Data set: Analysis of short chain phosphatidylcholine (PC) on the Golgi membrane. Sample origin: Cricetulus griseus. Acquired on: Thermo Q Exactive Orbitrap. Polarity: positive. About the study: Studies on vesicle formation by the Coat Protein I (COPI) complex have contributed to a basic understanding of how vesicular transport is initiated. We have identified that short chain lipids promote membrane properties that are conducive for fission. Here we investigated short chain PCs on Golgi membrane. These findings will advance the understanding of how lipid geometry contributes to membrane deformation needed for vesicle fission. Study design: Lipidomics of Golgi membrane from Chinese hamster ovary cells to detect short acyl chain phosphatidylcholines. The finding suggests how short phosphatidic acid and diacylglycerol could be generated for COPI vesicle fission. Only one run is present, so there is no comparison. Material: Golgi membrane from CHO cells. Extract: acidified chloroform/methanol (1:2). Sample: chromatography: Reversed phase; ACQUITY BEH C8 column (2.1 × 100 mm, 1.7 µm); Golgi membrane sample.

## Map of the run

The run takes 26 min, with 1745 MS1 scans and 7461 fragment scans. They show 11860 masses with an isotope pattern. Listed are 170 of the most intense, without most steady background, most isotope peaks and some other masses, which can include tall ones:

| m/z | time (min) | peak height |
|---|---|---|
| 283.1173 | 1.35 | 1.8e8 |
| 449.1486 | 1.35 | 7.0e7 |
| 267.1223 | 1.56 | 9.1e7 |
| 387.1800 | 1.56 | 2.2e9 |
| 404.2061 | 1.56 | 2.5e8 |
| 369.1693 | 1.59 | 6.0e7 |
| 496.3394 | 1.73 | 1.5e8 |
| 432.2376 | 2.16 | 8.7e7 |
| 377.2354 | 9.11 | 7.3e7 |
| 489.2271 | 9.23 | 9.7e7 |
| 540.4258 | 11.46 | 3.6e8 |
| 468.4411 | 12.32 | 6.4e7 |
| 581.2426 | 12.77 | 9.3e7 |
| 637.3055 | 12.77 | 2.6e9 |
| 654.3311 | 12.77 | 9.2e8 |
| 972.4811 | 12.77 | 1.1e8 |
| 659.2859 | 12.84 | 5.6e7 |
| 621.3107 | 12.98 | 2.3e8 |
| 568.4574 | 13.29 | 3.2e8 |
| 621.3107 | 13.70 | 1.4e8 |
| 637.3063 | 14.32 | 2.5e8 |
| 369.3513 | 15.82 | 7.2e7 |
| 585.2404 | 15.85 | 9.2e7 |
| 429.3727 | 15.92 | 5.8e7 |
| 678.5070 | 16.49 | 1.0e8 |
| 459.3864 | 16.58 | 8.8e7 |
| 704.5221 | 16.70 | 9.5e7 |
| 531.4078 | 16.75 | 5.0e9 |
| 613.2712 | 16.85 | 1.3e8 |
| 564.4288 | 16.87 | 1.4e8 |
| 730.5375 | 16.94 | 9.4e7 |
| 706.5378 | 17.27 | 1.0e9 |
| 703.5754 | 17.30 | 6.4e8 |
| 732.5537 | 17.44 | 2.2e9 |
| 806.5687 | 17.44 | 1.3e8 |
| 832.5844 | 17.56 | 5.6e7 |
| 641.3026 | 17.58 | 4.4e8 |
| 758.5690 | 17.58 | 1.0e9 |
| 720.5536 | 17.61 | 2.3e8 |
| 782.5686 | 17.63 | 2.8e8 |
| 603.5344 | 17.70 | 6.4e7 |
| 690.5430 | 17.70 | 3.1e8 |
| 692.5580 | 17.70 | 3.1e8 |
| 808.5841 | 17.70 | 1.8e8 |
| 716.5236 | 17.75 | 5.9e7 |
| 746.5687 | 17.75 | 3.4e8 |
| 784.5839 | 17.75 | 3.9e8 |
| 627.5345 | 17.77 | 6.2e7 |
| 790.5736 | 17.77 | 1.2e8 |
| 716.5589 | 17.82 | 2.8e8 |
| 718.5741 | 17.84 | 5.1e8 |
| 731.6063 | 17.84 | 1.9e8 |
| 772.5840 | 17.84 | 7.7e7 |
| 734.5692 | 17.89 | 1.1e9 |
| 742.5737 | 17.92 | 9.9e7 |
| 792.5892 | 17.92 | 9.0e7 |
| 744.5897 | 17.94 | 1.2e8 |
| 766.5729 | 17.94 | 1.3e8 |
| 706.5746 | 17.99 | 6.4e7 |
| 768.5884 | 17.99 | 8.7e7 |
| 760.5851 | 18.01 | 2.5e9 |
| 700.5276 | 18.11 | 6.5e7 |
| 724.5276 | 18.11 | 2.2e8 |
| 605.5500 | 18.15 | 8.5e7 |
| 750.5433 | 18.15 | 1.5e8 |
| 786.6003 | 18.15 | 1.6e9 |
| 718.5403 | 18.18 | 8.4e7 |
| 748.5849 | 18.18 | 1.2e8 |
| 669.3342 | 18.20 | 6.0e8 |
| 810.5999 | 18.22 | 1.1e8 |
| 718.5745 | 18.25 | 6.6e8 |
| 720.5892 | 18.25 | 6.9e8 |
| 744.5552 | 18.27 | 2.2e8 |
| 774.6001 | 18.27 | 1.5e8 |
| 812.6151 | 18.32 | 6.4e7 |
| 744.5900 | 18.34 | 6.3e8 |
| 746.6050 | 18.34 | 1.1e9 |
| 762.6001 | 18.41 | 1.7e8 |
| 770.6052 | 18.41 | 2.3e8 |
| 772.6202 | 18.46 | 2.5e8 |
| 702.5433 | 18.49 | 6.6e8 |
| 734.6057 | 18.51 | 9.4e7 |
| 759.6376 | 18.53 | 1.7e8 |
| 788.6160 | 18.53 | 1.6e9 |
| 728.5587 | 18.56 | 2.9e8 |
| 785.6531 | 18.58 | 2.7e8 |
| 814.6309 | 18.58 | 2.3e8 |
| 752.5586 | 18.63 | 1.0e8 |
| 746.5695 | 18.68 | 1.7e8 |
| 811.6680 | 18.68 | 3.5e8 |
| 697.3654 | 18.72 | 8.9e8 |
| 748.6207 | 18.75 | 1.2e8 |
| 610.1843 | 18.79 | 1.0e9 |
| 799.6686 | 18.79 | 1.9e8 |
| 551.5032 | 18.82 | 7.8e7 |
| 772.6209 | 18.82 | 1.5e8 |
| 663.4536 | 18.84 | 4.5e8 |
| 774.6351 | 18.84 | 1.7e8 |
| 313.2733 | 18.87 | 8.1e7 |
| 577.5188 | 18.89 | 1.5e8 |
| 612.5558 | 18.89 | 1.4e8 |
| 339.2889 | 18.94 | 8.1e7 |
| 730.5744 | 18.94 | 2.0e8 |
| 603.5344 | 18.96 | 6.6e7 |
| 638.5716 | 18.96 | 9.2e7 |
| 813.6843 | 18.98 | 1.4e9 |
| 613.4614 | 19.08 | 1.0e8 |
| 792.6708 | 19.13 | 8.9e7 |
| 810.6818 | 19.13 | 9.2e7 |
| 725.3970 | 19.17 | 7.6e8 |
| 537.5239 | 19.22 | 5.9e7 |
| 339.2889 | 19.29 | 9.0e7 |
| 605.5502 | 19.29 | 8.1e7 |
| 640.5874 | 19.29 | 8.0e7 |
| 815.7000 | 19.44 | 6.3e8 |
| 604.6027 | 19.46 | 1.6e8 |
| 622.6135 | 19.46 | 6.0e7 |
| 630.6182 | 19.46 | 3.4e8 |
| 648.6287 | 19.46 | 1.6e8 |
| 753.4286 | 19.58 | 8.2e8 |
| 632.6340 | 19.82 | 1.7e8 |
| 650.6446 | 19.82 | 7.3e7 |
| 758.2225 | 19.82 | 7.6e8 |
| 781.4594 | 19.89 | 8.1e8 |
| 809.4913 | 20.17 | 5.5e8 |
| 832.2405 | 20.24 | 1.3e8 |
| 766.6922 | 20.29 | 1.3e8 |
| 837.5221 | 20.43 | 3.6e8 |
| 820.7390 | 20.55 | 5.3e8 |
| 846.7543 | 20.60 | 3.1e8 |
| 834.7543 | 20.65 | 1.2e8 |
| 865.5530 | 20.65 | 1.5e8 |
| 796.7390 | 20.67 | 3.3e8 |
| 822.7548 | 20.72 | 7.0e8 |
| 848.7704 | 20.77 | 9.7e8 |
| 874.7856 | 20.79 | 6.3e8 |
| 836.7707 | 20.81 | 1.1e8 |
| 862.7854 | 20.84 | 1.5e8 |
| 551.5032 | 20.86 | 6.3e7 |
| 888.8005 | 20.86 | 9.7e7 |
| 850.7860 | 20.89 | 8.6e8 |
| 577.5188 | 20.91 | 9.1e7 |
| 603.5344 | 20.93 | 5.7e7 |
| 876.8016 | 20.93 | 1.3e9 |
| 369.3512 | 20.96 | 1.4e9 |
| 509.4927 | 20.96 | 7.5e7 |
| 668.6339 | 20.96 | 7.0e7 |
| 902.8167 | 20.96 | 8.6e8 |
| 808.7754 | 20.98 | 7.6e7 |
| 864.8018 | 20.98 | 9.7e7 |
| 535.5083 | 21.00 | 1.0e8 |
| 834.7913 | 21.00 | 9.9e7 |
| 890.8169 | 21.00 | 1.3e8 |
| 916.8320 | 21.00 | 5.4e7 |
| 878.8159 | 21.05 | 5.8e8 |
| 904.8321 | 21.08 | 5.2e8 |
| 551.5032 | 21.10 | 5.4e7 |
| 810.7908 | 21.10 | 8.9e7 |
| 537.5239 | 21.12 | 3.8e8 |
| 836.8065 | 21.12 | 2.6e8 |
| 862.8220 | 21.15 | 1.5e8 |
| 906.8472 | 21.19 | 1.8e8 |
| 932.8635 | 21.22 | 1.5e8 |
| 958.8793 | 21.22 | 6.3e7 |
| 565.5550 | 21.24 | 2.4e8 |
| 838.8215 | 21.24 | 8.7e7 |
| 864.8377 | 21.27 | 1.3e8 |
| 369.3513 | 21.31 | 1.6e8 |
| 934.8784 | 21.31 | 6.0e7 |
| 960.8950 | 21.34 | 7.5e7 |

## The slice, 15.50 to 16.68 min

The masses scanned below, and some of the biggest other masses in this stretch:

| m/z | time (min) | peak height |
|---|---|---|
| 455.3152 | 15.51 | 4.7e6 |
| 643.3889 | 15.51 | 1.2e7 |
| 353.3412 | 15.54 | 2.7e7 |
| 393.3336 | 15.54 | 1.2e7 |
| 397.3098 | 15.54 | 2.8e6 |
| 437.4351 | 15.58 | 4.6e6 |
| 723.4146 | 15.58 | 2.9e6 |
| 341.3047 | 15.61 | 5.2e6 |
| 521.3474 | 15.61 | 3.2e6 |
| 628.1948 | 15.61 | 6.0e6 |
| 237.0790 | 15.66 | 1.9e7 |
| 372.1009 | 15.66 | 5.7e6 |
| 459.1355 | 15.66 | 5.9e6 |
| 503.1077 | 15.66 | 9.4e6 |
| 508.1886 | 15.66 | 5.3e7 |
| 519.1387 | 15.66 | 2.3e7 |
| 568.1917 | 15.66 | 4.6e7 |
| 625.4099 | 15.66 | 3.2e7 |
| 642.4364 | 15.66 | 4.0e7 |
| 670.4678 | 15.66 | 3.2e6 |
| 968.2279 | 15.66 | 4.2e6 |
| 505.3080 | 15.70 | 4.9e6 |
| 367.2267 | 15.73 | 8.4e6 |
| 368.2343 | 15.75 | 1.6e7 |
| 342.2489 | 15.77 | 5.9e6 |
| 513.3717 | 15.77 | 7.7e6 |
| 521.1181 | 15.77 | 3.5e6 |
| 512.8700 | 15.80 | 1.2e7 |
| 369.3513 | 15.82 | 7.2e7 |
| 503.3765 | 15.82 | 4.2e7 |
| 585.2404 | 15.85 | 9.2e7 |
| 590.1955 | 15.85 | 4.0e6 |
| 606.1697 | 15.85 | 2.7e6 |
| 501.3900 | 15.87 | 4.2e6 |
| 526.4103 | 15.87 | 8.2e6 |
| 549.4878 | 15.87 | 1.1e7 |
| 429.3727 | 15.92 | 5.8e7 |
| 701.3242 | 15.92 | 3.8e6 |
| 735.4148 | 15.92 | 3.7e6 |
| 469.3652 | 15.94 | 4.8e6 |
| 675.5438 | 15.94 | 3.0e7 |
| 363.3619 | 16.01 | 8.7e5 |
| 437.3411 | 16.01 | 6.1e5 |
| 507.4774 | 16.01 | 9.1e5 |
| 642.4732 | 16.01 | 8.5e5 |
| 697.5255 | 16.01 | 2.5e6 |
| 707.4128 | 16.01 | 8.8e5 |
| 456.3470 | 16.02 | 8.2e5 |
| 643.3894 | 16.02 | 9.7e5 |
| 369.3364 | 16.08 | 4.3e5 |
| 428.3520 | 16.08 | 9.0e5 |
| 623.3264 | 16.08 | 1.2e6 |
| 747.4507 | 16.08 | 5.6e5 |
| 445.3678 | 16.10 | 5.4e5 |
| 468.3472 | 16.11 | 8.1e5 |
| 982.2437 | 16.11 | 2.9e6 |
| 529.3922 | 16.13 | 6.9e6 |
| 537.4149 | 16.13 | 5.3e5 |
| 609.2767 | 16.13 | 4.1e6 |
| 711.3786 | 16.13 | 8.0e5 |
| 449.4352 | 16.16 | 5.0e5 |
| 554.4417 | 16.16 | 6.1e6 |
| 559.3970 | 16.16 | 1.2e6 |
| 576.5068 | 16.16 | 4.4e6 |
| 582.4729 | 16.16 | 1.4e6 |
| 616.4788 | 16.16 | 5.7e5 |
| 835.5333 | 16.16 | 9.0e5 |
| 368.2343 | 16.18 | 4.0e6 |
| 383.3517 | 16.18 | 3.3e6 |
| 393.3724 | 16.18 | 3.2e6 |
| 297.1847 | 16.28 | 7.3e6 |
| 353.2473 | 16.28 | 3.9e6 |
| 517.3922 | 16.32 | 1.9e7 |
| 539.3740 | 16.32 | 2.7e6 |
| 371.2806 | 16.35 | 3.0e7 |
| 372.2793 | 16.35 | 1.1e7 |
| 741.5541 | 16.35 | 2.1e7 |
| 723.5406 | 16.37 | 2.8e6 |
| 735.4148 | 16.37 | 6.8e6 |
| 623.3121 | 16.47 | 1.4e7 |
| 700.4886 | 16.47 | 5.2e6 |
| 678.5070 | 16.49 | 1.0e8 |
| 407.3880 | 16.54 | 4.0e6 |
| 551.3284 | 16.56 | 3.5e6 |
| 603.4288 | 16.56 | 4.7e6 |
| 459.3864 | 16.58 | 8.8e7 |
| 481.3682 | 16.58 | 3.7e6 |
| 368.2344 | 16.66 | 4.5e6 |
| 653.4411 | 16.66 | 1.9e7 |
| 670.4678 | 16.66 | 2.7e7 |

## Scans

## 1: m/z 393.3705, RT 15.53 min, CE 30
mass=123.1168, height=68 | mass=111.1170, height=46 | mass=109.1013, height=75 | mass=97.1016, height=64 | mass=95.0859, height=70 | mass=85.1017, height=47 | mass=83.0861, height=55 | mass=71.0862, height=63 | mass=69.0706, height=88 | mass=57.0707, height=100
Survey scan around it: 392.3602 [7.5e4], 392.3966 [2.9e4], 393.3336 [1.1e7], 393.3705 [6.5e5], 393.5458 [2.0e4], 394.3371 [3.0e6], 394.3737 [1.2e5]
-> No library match. Formula: undetermined. By mass alone: 111.1170 C8H15+, 109.1013 C8H13+, 97.1016 C7H13+, 95.0859 C7H11+, 85.1017 C6H13+, 83.0861 C6H11+, 71.0862 C5H11+, 69.0706 C5H9+. The spectrum may be mixed.

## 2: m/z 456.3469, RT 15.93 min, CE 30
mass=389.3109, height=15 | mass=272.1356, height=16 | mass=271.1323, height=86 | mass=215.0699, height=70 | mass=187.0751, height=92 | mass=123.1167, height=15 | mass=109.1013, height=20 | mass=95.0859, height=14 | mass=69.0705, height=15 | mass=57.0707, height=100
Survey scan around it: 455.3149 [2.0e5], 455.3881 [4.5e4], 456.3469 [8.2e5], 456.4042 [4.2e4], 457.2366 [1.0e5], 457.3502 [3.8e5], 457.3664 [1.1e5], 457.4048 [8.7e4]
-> Tentative composition C29H46NO3+.
Annotated peaks:
- 57.0707 C4H9+
- 69.0705 C5H9+
- 95.0859 C7H11+
- 109.1013 C8H13+
- 187.0751 C12H11O2+
- 215.0699 C13H11O3+

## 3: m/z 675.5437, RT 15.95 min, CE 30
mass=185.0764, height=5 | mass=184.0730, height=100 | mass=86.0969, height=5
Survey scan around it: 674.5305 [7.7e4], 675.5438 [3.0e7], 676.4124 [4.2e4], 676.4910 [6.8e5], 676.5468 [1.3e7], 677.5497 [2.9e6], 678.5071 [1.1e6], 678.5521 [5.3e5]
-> Fragments are those of a sphingomyelin. Mass fits SM 32:1;O2, C37H75N2O6P, as [M+H]+.
Annotated peaks:
- 86.0969 C5H12N+
- 184.0730 C5H15NO4P+

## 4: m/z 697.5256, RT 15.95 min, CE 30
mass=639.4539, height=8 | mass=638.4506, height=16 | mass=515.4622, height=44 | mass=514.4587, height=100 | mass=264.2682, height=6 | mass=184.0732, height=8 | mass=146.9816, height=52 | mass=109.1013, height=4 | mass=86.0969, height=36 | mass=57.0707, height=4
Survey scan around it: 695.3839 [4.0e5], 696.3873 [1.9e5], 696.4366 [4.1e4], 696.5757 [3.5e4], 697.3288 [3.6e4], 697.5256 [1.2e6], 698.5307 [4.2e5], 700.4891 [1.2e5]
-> Comes out with scan 3, and the two masses fit one molecule, C37H75N2O6P, as [M+H]+ there and [M+Na]+ here. [M+Na]+ of SM 32:1;O2, C37H75N2O6P.
Annotated peaks:
- 57.0707 C4H9+
- 86.0969 C5H12N+
- 109.1013 C8H13+
- 146.9816 C2H5NaO4P+
- 264.2682 C18H34N+
- 514.4587 C32H61NNaO2+ loss of C5H14NO4P

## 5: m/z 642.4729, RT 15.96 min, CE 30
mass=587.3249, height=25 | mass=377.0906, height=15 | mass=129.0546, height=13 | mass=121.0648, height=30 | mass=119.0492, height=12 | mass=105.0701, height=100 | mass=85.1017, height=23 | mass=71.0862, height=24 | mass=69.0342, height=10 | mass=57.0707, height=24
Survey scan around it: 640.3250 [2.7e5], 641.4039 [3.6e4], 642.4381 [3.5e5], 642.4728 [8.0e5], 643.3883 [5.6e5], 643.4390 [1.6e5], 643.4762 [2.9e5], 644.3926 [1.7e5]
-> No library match. Ranked ion formulas (unconfirmed): C39H64NO6+, score 0.66. Assuming C39H64NO6+: fragments: 129.0546 C6H9O3+, 121.0648 C8H9O+, 119.0492 C8H7O+, 105.0701 C8H9+, 85.1017 C6H13+, 71.0862 C5H11+, 69.0342 C4H5O+, 57.0707 C4H9+.

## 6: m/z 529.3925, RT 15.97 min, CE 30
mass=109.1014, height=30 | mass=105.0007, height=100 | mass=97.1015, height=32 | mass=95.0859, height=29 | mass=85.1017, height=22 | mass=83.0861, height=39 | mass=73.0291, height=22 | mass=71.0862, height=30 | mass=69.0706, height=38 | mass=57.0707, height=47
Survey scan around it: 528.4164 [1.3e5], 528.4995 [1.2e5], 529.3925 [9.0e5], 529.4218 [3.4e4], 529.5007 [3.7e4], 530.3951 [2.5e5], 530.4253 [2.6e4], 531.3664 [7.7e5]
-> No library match. Formula: undetermined. By mass alone: 109.1014 C8H13+, 97.1015 C7H13+, 95.0859 C7H11+, 85.1017 C6H13+, 83.0861 C6H11+, 73.0291 C3H5O2+, 71.0862 C5H11+, 69.0706 C5H9+.

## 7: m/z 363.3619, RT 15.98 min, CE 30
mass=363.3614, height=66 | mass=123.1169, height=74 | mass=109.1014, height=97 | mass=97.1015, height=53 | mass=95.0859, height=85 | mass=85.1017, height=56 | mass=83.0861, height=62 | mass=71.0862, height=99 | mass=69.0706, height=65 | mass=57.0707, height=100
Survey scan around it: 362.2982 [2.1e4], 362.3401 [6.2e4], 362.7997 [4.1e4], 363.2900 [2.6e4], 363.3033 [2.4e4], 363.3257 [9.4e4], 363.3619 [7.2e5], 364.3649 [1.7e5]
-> Composition C25H47O+; not identified further.
Annotated peaks:
- 57.0707 C4H9+
- 69.0706 C5H9+
- 71.0862 C5H11+
- 83.0861 C6H11+
- 85.1017 C6H13+
- 95.0859 C7H11+
- 97.1015 C7H13+
- 109.1014 C8H13+
- 363.3614 C25H47O+ precursor

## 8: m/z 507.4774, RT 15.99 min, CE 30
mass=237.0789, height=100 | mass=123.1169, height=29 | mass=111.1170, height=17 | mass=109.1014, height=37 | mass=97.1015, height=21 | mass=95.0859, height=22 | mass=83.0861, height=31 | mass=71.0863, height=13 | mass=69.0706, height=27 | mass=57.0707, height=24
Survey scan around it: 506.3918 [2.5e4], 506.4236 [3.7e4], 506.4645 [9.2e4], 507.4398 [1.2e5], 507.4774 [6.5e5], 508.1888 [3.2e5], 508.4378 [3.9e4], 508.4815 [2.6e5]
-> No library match. Formula: undetermined. By mass alone: 111.1170 C8H15+, 109.1014 C8H13+, 97.1015 C7H13+, 95.0859 C7H11+, 83.0861 C6H11+, 71.0863 C5H11+, 69.0706 C5H9+.

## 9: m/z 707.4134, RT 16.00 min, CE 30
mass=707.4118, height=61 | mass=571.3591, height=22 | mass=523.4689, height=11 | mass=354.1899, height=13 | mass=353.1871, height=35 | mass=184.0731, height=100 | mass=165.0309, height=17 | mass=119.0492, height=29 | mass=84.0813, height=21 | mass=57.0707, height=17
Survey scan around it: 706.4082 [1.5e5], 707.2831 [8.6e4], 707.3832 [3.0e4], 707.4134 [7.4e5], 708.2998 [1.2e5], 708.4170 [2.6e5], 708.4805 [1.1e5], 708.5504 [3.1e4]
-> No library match. Formula: undetermined. By mass alone: 84.0813 C5H10N+. Possible markers: 84.0813 (lysine or pipecolate immonium).

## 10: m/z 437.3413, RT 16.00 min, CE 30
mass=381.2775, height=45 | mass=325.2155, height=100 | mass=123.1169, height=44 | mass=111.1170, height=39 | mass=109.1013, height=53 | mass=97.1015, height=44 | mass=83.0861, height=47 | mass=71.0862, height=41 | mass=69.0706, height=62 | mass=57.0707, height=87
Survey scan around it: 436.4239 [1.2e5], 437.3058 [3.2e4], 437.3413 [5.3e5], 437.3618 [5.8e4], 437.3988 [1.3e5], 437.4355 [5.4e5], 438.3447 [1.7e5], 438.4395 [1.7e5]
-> Tentative composition C30H45O2+. The spectrum may be mixed.
Annotated peaks:
- 57.0707 C4H9+
- 69.0706 C5H9+
- 71.0862 C5H11+
- 83.0861 C6H11+
- 97.1015 C7H13+
- 109.1013 C8H13+
- 111.1170 C8H15+

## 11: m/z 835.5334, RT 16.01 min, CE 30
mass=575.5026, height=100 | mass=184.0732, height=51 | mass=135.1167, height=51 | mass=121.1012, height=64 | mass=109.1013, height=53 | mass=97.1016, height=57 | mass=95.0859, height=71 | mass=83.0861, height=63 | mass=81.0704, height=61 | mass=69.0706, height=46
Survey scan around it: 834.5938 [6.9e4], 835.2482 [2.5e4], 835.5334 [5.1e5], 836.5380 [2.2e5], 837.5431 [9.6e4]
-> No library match. Formula: undetermined. By mass alone: 135.1167 C10H15+, 121.1012 C9H13+, 109.1013 C8H13+, 97.1016 C7H13+, 95.0859 C7H11+, 83.0861 C6H11+, 81.0704 C6H9+, 69.0706 C5H9+.

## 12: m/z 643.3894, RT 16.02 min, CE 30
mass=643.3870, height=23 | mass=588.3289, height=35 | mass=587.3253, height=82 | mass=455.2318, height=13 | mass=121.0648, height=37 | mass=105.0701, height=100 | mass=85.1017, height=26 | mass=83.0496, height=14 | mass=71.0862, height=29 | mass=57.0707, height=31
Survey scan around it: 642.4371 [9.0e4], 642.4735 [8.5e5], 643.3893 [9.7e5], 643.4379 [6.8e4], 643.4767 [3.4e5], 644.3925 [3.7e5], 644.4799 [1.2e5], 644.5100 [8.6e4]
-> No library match. Formula: undetermined. By mass alone: 121.0648 C8H9O+, 105.0701 C8H9+, 85.1017 C6H13+, 83.0496 C5H7O+, 71.0862 C5H11+.

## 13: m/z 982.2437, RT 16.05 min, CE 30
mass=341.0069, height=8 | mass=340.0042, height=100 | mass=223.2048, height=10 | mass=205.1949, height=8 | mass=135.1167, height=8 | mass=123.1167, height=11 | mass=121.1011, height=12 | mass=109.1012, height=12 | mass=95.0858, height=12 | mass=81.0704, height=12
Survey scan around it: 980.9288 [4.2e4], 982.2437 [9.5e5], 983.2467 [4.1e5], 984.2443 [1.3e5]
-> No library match. Formula: undetermined. By mass alone: 135.1167 C10H15+, 121.1011 C9H13+, 109.1012 C8H13+, 95.0858 C7H11+, 81.0704 C6H9+.

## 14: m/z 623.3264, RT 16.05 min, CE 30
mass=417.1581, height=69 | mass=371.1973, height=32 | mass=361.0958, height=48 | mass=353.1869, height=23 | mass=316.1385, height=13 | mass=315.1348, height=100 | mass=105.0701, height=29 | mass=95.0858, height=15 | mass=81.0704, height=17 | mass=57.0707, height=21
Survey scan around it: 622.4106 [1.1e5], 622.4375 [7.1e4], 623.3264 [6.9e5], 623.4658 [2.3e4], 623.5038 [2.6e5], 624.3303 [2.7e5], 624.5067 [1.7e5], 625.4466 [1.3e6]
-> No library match. Formula: undetermined. By mass alone: 105.0701 C8H9+, 95.0858 C7H11+, 81.0704 C6H9+.

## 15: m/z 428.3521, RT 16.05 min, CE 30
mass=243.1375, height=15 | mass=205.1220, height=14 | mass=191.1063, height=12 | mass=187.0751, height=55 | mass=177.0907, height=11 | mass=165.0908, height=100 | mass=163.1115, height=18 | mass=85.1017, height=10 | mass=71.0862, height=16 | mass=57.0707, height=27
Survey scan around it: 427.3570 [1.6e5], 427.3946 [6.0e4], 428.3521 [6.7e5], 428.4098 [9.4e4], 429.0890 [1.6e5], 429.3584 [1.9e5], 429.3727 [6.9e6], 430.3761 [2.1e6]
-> Tentative composition C28H46NO2+.
Annotated peaks:
- 57.0707 C4H9+
- 71.0862 C5H11+
- 85.1017 C6H13+
- 163.1115 C11H15O+
- 165.0908 C10H13O2+
- 177.0907 C11H13O2+
- 187.0751 C12H11O2+
- 191.1063 C12H15O2+
- 205.1220 C13H17O2+
- 243.1375 C16H19O2+ loss of C12H27N

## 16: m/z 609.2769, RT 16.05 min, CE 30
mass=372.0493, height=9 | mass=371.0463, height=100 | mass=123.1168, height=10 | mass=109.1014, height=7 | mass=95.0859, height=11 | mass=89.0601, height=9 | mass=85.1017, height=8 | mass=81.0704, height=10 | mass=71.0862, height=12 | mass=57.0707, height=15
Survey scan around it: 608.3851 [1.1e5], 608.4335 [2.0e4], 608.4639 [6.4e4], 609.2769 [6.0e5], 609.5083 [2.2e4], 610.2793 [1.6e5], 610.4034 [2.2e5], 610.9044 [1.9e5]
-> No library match. Ranked ion formulas (unconfirmed): C28H41N4O11+, score 0.10. By mass alone: 109.1014 C8H13+, 95.0859 C7H11+, 89.0601 C4H9O2+, 85.1017 C6H13+, 81.0704 C6H9+, 71.0862 C5H11+.

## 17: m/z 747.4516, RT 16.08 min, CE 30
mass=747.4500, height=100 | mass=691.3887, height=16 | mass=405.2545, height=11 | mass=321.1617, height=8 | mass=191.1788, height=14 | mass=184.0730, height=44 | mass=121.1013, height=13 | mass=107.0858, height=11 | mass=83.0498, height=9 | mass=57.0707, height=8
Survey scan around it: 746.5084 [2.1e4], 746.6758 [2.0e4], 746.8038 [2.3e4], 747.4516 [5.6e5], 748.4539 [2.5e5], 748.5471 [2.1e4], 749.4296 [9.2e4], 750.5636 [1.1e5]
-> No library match. Formula: undetermined. Precursor loses C4H8 to 691.3887. By mass alone: 121.1013 C9H13+, 107.0858 C8H11+, 83.0498 C5H7O+.

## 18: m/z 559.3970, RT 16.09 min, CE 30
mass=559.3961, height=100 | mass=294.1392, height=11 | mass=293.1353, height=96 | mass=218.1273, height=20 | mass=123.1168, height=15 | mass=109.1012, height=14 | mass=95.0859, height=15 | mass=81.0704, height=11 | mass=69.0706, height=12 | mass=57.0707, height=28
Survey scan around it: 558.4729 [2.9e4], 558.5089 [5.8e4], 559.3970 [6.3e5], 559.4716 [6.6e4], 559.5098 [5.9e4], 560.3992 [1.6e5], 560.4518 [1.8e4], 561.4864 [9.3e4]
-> Ion C32H56NaO6+, likely [M+Na]+ of C32H56O6; structure open. Another ion of the same compound would help confirm this.
Annotated peaks:
- 57.0707 C4H9+
- 69.0706 C5H9+
- 81.0704 C6H9+
- 95.0859 C7H11+
- 109.1012 C8H13+
- 559.3961 C32H56NaO6+ precursor

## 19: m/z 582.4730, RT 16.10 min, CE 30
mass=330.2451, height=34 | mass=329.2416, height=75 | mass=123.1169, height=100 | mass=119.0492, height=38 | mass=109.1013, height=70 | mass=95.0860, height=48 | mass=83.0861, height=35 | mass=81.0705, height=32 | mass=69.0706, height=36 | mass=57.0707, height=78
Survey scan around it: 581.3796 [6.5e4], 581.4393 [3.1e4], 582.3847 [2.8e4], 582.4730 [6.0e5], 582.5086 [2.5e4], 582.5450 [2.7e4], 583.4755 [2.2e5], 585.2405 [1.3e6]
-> Tentative composition C34H64NO6+.
Annotated peaks:
- 57.0707 C4H9+
- 69.0706 C5H9+
- 81.0705 C6H9+
- 83.0861 C6H11+
- 95.0860 C7H11+
- 109.1013 C8H13+
- 119.0492 C8H7O+

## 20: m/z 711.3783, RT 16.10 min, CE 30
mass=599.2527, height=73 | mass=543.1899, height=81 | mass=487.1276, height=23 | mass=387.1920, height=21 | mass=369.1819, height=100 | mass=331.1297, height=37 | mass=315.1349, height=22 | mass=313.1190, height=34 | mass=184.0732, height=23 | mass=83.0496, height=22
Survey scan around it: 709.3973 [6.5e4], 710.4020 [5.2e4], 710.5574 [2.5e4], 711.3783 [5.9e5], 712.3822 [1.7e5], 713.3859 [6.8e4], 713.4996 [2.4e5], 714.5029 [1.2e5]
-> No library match. Formula: undetermined. By mass alone: 83.0496 C5H7O+.

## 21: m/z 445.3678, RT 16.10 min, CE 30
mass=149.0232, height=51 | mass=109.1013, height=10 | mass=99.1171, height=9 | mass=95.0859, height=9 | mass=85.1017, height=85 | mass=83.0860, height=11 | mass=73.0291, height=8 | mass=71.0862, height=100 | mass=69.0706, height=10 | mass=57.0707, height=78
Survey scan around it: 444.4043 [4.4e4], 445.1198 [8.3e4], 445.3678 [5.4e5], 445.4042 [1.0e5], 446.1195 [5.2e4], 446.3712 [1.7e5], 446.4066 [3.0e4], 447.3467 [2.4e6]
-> Tentative composition C29H49O3+.
Annotated peaks:
- 57.0707 C4H9+
- 69.0706 C5H9+
- 71.0862 C5H11+
- 73.0291 C3H5O2+
- 83.0860 C6H11+
- 85.1017 C6H13+
- 95.0859 C7H11+
- 99.1171 C7H15+
- 109.1013 C8H13+
- 149.0232 C8H5O3+

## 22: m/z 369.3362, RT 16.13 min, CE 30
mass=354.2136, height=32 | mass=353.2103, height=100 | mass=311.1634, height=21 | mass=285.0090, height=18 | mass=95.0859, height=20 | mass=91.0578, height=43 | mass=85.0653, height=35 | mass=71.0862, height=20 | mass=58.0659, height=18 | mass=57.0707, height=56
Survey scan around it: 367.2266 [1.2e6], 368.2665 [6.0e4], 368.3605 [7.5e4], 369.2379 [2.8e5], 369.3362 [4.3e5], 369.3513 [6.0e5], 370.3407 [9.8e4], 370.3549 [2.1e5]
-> Ion C23H45O3+, likely [M+H]+ of C23H44O3; structure open. The spectrum may be mixed.

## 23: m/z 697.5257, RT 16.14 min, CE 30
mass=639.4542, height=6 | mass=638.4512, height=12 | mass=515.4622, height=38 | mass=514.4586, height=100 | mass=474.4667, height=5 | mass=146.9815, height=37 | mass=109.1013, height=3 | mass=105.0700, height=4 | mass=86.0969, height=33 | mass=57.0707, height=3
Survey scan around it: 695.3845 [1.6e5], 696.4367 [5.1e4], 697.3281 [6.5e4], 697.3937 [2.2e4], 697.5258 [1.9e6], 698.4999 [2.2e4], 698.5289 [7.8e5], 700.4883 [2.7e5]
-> Elutes with scan 3, and the two masses fit one molecule, C37H75N2O6P, as [M+H]+ there and [M+Na]+ here. [M+Na]+ of SM 32:1;O2, C37H75N2O6P.
Annotated peaks:
- 86.0969 C5H12N+
- 146.9815 C2H5NaO4P+
- 514.4586 C32H61NNaO2+ loss of C5H14NO4P
- 638.4512 C34H66NNaO6P+ loss of C3H9N

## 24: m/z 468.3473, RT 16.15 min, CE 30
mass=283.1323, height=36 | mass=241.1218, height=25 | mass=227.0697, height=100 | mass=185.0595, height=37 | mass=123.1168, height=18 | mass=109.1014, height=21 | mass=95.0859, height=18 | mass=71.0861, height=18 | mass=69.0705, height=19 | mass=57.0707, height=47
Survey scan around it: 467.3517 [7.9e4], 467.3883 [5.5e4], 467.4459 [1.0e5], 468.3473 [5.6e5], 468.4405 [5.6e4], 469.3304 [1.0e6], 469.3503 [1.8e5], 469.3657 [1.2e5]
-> Tentative composition C30H46NO3+.
Annotated peaks:
- 57.0707 C4H9+
- 69.0705 C5H9+
- 71.0861 C5H11+
- 95.0859 C7H11+
- 109.1014 C8H13+
- 185.0595 C12H9O2+
- 227.0697 C14H11O3+
- 241.1218 C16H17O2+

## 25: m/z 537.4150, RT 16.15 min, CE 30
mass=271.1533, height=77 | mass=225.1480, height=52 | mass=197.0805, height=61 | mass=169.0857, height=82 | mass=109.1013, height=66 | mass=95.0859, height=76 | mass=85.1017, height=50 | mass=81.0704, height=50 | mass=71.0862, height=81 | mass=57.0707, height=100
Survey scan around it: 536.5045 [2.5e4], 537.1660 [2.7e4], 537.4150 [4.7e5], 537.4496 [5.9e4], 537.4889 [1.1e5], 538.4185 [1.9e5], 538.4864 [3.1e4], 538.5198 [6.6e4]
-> Appears at about the same time as scan 18, and the two masses fit one molecule, C32H56O6, as [M+Na]+ there and [M+H]+ here. The ion is then C32H57O6+.
Annotated peaks:
- 57.0707 C4H9+
- 71.0862 C5H11+
- 81.0704 C6H9+
- 85.1017 C6H13+
- 95.0859 C7H11+
- 109.1013 C8H13+
- 169.0857 C9H13O3+
- 197.0805 C10H13O4+
- 225.1480 C13H21O3+

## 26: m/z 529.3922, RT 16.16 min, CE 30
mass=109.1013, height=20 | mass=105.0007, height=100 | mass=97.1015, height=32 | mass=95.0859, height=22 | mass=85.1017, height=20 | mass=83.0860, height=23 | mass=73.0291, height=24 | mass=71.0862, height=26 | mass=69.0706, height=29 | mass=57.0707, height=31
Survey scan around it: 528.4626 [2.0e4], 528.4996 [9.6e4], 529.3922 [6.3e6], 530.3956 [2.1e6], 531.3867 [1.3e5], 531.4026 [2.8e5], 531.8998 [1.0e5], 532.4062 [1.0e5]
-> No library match. Formula: undetermined. By mass alone: 109.1013 C8H13+, 97.1015 C7H13+, 95.0859 C7H11+, 85.1017 C6H13+, 83.0860 C6H11+, 73.0291 C3H5O2+, 71.0862 C5H11+, 69.0706 C5H9+.

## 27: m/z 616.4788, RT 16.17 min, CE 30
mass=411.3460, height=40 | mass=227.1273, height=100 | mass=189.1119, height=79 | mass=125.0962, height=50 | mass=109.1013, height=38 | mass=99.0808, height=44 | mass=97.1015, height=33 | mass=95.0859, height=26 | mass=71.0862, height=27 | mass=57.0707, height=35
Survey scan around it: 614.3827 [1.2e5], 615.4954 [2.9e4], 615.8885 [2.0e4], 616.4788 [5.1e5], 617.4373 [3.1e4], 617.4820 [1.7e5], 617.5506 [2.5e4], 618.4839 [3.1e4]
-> Tentative composition C34H66NO8+.
Annotated peaks:
- 57.0707 C4H9+
- 71.0862 C5H11+
- 95.0859 C7H11+
- 97.1015 C7H13+
- 99.0808 C6H11O+
- 109.1013 C8H13+
- 125.0962 C8H13O+
- 189.1119 C9H17O4+
- 227.1273 C12H19O4+

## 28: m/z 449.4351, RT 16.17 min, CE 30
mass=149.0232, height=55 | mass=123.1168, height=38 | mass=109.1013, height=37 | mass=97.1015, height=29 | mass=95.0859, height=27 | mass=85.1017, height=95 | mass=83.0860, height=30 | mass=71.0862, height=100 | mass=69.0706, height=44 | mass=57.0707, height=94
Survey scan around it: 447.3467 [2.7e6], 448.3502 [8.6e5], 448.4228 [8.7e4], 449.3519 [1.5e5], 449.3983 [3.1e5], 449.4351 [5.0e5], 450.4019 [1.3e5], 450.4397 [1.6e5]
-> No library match. Formula: undetermined. By mass alone: 109.1013 C8H13+, 97.1015 C7H13+, 95.0859 C7H11+, 85.1017 C6H13+, 83.0860 C6H11+, 71.0862 C5H11+, 69.0706 C5H9+. The spectrum may be mixed.

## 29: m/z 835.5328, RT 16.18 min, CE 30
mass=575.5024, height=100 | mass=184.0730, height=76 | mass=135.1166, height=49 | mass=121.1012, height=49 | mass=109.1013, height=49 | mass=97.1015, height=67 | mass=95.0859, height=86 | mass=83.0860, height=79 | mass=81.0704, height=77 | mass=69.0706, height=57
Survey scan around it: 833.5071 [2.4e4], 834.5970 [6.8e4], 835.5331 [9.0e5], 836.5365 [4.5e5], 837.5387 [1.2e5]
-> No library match. Formula: undetermined. By mass alone: 135.1166 C10H15+, 121.1012 C9H13+, 109.1013 C8H13+, 97.1015 C7H13+, 95.0859 C7H11+, 83.0860 C6H11+, 81.0704 C6H9+, 69.0706 C5H9+.

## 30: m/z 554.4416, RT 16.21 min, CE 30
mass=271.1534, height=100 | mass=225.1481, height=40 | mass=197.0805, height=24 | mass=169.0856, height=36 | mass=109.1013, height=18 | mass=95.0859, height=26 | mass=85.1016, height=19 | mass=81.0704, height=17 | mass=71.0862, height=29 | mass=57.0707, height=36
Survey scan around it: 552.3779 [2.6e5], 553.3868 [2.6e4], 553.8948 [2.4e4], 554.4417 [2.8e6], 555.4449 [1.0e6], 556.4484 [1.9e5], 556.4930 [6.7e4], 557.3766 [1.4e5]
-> Appears at about the same time as scan 18, and the two masses fit one molecule, C32H56O6, as [M+Na]+ there and [M+NH4]+ here. That would make the ion C32H60NO6+.
Annotated peaks:
- 57.0707 C4H9+
- 71.0862 C5H11+
- 81.0704 C6H9+
- 85.1016 C6H13+
- 95.0859 C7H11+
- 109.1013 C8H13+
- 169.0856 C9H13O3+
- 197.0805 C10H13O4+
- 225.1481 C13H21O3+

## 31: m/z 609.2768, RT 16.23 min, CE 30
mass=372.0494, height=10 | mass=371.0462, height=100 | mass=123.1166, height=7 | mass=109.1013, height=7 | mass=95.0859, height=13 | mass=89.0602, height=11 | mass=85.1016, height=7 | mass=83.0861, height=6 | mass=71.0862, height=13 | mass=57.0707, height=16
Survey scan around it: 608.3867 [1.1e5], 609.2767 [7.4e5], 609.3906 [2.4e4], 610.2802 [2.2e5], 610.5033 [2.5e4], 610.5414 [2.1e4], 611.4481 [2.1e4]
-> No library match. Ranked ion formulas (unconfirmed): C27H45O15+, score 0.31. By mass alone: 109.1013 C8H13+, 95.0859 C7H11+, 89.0602 C4H9O2+, 85.1016 C6H13+, 83.0861 C6H11+, 71.0862 C5H11+.

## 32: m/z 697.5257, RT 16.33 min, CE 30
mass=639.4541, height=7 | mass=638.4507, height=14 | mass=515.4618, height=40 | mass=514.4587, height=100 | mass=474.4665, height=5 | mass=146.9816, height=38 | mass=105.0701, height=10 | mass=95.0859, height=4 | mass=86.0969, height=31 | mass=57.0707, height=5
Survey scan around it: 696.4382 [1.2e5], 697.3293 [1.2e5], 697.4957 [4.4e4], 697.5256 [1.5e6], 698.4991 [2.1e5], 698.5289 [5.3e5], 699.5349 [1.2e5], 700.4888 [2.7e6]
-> This mass peaks at the same time as that of scan 3, and together they fit one molecule, C37H75N2O6P, as [M+H]+ there and [M+Na]+ here. [M+Na]+ of SM 32:1;O2, C37H75N2O6P.
Annotated peaks:
- 57.0707 C4H9+
- 86.0969 C5H12N+
- 95.0859 C7H11+
- 105.0701 C8H9+
- 146.9816 C2H5NaO4P+
- 514.4587 C32H61NNaO2+ loss of C5H14NO4P

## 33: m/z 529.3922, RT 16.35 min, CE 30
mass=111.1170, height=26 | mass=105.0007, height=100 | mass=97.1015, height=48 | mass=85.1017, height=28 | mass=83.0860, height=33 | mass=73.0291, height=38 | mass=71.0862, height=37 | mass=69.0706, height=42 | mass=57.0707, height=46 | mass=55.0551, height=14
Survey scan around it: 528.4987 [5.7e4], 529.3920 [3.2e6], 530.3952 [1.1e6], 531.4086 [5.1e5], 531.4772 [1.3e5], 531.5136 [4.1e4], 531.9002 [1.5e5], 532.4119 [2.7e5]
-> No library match. Formula: undetermined. By mass alone: 111.1170 C8H15+, 97.1015 C7H13+, 85.1017 C6H13+, 83.0860 C6H11+, 73.0291 C3H5O2+, 71.0862 C5H11+, 69.0706 C5H9+.

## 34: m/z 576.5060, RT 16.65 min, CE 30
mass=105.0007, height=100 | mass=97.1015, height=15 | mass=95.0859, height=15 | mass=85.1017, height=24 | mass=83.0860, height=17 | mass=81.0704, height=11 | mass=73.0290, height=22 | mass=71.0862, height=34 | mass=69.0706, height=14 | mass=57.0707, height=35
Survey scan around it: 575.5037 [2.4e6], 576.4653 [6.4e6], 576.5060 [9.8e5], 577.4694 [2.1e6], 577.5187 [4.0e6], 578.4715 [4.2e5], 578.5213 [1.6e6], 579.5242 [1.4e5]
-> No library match. Formula: undetermined. By mass alone: 97.1015 C7H13+, 95.0859 C7H11+, 85.1017 C6H13+, 83.0860 C6H11+, 81.0704 C6H9+, 73.0290 C3H5O2+, 71.0862 C5H11+, 69.0706 C5H9+. The spectrum may be mixed.

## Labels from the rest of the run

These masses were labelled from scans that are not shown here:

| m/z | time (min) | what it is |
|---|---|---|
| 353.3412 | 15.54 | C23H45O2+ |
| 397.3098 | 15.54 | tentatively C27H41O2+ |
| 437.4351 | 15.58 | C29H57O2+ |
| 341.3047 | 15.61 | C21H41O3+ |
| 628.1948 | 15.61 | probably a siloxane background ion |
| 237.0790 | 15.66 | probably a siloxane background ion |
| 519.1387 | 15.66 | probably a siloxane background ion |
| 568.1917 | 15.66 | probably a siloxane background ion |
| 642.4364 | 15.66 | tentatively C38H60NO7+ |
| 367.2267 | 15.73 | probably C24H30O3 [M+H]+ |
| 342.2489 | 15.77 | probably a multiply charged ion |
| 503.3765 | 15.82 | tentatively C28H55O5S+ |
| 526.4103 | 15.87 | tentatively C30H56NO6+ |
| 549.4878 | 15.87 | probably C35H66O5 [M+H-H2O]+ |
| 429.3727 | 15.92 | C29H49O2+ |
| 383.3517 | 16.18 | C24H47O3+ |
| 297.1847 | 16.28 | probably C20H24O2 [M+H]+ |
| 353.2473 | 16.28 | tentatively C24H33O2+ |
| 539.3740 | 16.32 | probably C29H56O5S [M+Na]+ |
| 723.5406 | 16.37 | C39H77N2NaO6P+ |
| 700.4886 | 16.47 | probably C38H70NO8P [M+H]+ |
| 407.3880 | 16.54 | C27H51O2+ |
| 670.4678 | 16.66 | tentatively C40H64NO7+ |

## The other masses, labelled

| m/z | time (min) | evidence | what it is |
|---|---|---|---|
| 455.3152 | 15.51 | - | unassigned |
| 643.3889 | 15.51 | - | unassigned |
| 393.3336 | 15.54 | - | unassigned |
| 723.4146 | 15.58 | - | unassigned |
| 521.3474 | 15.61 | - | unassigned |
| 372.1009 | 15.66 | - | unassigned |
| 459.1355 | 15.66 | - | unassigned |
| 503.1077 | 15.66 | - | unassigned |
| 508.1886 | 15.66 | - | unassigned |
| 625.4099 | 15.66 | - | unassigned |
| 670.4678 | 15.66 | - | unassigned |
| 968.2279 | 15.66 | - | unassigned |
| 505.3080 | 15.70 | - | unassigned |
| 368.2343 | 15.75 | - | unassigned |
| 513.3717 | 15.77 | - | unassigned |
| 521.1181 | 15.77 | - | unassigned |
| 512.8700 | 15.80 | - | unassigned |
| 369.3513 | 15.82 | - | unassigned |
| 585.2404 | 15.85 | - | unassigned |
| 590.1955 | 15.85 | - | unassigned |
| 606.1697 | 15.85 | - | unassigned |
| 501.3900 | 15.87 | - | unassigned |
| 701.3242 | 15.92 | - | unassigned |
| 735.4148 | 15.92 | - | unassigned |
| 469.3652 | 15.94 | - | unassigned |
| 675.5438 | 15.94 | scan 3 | SM 32:1;O2, C37H75N2O6P [M+H]+ |
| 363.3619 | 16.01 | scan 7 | C25H47O+ |
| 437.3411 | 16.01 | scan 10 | tentatively C30H45O2+ (the spectrum may be mixed) |
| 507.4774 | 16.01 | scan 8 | unassigned |
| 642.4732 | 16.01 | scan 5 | unassigned |
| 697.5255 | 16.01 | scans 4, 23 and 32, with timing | probably [M+Na]+ of the molecule that gives 675.5438 (SM 32:1;O2) |
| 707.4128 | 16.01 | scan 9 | unassigned |
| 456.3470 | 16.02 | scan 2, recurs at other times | tentatively C29H46NO3+ (perhaps background, or a peak's tail) |
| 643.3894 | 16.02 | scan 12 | unassigned |
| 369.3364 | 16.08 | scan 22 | probably C23H44O3 [M+H]+ (the spectrum may be mixed) |
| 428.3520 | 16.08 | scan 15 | tentatively C28H46NO2+ |
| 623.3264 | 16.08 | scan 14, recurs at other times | unassigned (perhaps background, or a peak's tail) |
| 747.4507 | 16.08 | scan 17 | unassigned |
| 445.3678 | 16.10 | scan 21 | tentatively C29H49O3+ |
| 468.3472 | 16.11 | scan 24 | tentatively C30H46NO3+ |
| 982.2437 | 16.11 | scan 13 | unassigned |
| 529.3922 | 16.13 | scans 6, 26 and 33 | unassigned |
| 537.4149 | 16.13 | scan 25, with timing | probably [M+H]+ of the molecule that gives 554.4417 (C32H56O6) |
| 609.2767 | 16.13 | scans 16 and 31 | unassigned |
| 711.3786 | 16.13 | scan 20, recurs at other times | unassigned (perhaps background, or a peak's tail) |
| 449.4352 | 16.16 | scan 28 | unassigned |
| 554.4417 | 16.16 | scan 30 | probably C32H56O6 [M+NH4]+ |
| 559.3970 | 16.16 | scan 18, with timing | probably [M+Na]+ of the molecule that gives 554.4417 (C32H56O6) |
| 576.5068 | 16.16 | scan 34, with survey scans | probably an isotope peak of 575.5035 |
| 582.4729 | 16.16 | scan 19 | tentatively C34H64NO6+ |
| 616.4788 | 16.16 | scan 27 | tentatively C34H66NO8+ |
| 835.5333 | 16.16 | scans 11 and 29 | unassigned |
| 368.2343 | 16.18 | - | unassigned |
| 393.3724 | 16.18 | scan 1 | unassigned |
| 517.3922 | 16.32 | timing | probably [M+H]+ of the molecule that gives 539.3740 (C29H56O5S) |
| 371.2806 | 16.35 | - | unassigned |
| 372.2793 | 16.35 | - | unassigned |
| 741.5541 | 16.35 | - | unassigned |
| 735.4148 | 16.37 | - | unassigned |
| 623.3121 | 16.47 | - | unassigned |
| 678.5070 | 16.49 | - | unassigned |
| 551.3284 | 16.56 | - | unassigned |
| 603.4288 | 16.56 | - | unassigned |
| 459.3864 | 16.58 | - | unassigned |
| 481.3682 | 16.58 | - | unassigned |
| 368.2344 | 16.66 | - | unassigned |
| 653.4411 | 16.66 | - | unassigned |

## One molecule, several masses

- At 15.94 min, 2 masses probably come from one molecule, SM 32:1;O2 (C37H75N2O6P): 675.5438 [M+H]+ and 697.5255 [M+Na]+.
- At 16.16 min, 3 masses probably come from one molecule, C32H56O6: 554.4417 [M+NH4]+, 537.4149 [M+H]+ and 559.3970 [M+Na]+.
- At 16.32 min, 2 masses probably come from one molecule, C29H56O5S: 539.3740 [M+Na]+ and 517.3922 [M+H]+.